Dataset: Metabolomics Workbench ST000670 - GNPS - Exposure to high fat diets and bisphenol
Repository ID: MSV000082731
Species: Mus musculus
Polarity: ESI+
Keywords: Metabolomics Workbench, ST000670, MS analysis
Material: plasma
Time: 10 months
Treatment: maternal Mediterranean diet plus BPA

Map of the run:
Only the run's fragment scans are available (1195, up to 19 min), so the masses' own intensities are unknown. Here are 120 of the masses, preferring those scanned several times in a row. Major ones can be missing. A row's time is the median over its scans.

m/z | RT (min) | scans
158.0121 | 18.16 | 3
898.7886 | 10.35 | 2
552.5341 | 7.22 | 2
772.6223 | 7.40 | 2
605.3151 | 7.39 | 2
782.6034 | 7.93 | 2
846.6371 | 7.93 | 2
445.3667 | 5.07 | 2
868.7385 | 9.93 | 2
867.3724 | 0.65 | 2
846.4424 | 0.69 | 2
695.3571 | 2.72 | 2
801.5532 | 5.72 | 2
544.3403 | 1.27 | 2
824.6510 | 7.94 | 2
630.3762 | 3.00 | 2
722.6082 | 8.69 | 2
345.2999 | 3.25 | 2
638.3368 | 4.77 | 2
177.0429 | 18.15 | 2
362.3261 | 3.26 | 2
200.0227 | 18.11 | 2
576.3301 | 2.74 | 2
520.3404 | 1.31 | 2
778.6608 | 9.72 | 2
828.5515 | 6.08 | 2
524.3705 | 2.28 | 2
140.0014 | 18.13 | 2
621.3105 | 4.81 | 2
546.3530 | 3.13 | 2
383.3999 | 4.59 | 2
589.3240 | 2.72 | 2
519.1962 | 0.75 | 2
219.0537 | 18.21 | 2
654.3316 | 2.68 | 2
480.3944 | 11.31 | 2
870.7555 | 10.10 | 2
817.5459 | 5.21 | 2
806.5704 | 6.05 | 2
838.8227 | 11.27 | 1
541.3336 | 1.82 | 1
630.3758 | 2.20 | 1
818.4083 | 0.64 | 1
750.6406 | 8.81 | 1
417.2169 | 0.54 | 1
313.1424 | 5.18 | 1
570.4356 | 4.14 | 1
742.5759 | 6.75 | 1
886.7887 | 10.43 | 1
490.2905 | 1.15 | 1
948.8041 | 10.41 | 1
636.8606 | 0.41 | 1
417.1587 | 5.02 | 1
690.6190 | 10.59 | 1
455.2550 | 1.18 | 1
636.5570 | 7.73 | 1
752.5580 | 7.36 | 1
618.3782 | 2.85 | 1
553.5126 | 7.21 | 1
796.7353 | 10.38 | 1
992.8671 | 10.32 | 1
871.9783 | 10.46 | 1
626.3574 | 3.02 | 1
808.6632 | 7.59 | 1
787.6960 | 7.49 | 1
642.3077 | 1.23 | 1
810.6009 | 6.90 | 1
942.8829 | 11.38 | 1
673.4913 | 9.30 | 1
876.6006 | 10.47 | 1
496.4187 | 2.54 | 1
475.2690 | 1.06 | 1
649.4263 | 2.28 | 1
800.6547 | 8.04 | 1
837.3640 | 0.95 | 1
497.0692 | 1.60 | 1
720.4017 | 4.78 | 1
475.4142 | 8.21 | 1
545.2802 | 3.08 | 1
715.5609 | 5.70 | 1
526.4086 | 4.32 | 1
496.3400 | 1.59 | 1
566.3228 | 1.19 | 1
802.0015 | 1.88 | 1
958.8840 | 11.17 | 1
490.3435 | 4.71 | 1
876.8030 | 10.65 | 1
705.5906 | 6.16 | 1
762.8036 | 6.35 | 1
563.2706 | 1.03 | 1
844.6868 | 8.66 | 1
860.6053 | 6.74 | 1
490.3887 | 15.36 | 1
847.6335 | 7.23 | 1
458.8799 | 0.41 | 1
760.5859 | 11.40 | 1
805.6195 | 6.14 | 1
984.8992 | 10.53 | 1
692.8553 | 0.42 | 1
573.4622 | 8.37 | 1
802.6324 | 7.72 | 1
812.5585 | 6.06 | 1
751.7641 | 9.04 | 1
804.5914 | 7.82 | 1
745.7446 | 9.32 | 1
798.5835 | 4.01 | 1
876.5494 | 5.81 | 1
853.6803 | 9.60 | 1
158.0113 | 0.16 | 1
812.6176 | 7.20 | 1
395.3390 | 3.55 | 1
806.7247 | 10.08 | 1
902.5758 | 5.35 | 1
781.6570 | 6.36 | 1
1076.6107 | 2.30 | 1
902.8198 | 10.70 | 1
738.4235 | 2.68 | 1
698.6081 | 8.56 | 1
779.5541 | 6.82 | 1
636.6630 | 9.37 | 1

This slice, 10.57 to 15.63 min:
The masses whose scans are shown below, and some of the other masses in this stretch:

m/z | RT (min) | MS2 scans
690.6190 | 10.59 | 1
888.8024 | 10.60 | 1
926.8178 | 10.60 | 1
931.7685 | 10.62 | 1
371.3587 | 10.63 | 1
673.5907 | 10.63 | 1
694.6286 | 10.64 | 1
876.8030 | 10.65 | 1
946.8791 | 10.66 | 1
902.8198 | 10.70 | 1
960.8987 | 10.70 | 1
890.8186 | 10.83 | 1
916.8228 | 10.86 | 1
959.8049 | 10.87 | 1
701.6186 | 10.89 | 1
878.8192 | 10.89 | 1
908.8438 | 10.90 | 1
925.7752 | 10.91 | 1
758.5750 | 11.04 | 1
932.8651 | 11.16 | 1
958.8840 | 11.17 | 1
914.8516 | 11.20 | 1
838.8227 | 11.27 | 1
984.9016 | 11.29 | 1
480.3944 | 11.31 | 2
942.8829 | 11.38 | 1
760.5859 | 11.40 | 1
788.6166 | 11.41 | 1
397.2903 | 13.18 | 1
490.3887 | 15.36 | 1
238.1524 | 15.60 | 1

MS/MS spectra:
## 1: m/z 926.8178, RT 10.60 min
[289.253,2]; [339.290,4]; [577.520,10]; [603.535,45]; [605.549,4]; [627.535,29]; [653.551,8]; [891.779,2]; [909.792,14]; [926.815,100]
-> triacylglycerol; TG 56:5; C59H104O6; [M+NH4]+.
Assigned peaks:
  289.253: C20H33O+
  339.290: C21H39O3+
  577.520: C37H69O4+
  603.535: C39H71O4+
  605.549: C39H73O4+
  627.535: C41H71O4+
  653.551: C43H73O4+
  891.779: C59H103O5+ loss of H2O + NH3
  909.792: C59H105O6+ loss of NH3
  926.815: precursor

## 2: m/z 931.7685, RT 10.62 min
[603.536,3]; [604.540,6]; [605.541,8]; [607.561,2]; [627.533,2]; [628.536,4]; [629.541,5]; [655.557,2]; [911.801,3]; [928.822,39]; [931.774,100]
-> Appears at about the same time as scan 1, and together they fit one molecule, C59H104O6, as [M+NH4]+ there and [M+Na]+ here. That would make the ion C59H104NaO6+.

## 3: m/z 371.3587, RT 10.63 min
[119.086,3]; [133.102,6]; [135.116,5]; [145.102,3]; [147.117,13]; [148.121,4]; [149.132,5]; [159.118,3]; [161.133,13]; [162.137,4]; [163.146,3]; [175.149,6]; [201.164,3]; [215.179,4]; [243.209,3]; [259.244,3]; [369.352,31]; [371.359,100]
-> By mass alone: 161.133 C12H17+, 159.118 C12H15+, 149.132 C11H17+, 147.117 C11H15+, 145.102 C11H13+, 135.116 C10H15+, 133.102 C10H13+, 119.086 C9H11+. No formula scored well. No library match.

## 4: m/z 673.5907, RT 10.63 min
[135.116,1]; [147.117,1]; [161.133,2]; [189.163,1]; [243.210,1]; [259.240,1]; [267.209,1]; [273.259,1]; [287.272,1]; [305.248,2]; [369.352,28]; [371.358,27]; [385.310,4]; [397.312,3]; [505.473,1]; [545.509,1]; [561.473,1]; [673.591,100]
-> Probably CE 20:4, C47H76O2, as [M+H]+. (p = 0.90).
Assigned peaks:
  135.116: C10H15+
  147.117: C11H15+
  161.133: C12H17+
  189.163: C14H21+
  243.210: C18H27+
  273.259: C20H33+
  287.272: C21H35+
  305.248: C20H33O2+
  369.352: C27H45+
  385.310: C26H41O2+
  397.312: C27H41O2+
  545.509: C40H65+
  673.591: precursor

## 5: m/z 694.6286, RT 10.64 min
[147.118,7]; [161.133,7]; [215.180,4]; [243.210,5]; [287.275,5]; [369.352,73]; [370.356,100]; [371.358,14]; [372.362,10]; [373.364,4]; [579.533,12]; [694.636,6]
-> By mass alone: 161.133 C12H17+, 147.118 C11H15+. Tentative formulas, best first: C42H84N3O2S+, score 0.21. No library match.

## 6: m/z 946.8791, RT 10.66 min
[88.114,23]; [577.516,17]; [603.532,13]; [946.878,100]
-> Best ion formula, uncertain: C60H116NO6+. (p = 0.85). Likely class: Glycerolipids.
Assigned peaks:
  577.516: C37H69O4+
  603.532: C39H71O4+
  946.878: precursor

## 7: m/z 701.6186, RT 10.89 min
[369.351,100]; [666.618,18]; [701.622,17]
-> Likely formula C49H80O2 ([M+H]+, ion C49H81O2+). A better scan would help confirm this. (p = 0.77).
Ranked candidates for C49H80O2 [M+H]+:
  0.35 CCCCCC=CC=CC=CC=CCCCCCCCC(=O)OC1CCC2(C)C(=CCC3C2CCC2(C)C(C(C)CCC(C)C(C)C)CCC32)C1
  0.65 not listed
Assigned peaks:
  369.351: C27H45+
  701.622: precursor

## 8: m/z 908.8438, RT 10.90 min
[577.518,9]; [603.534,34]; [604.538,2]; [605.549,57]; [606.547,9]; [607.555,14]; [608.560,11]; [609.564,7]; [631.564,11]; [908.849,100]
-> No formula scored well. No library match. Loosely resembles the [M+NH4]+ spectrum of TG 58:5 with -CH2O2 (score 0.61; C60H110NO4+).

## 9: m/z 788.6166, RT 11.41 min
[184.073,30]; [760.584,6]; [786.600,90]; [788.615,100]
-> Best ion formula, uncertain: C44H87NO8P+.

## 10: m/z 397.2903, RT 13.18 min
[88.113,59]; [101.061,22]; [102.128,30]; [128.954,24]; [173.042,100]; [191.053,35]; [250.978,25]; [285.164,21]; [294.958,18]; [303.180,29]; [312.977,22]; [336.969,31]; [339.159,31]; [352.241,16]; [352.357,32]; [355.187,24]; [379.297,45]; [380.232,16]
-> By mass alone: 102.128 C6H16N+, 88.113 C5H14N+. No formula scored well. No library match.

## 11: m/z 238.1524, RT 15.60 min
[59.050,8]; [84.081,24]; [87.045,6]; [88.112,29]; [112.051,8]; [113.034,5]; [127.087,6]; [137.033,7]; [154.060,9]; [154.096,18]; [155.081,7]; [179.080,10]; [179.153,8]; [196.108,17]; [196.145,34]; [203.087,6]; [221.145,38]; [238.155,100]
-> Neutral losses: C3H9N to 179.080. By mass alone: 113.034 C4H5N2O2+, 88.112 C5H14N+, 87.045 C4H7O2+, 84.081 C5H10N+, 59.050 C3H7O+. Commonly read as 84.081 (lysine or pipecolate immonium), though other structures fit. No formula scored well. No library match.

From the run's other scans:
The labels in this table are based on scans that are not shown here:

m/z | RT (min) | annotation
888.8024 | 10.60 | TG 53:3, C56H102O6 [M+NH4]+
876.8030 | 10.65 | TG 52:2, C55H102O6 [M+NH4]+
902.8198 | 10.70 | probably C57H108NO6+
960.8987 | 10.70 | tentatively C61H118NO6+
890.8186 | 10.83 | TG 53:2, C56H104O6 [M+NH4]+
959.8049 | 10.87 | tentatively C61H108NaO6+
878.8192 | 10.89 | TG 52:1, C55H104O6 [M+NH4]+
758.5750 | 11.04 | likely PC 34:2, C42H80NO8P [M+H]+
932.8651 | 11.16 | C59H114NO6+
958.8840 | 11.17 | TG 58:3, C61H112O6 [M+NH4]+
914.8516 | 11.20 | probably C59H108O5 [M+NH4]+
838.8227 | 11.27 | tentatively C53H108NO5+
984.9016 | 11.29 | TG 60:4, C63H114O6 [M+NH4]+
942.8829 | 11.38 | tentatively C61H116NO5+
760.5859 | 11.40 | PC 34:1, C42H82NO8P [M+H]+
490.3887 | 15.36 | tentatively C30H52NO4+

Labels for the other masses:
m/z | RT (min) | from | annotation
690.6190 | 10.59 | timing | probably [M+NH4]+ of the molecule that gives 673.5907 (likely CE 20:4)
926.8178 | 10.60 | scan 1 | TG 56:5, C59H104O6 [M+NH4]+
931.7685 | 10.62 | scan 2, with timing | probably [M+Na]+ of the molecule that gives 926.8178 (TG 56:5)
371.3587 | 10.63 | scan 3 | unassigned
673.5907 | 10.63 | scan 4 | likely CE 20:4, C47H76O2 [M+H]+
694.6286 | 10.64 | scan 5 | unassigned
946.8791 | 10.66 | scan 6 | tentatively C60H116NO6+
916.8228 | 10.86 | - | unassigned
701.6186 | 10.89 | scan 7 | probably C49H80O2 [M+H]+
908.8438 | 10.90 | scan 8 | unassigned
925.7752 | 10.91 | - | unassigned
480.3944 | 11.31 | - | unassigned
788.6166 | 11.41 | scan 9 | tentatively C44H87NO8P+
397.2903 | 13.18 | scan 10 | unassigned
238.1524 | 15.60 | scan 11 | unassigned

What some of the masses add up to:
- At 10.60 min, 2 masses probably come from one molecule, TG 56:5 (C59H104O6): 926.8178 [M+NH4]+ and 931.7685 [M+Na]+.
- At 10.63 min, 2 masses probably come from one molecule, likely CE 20:4 (C47H76O2): 673.5907 [M+H]+ and 690.6190 [M+NH4]+.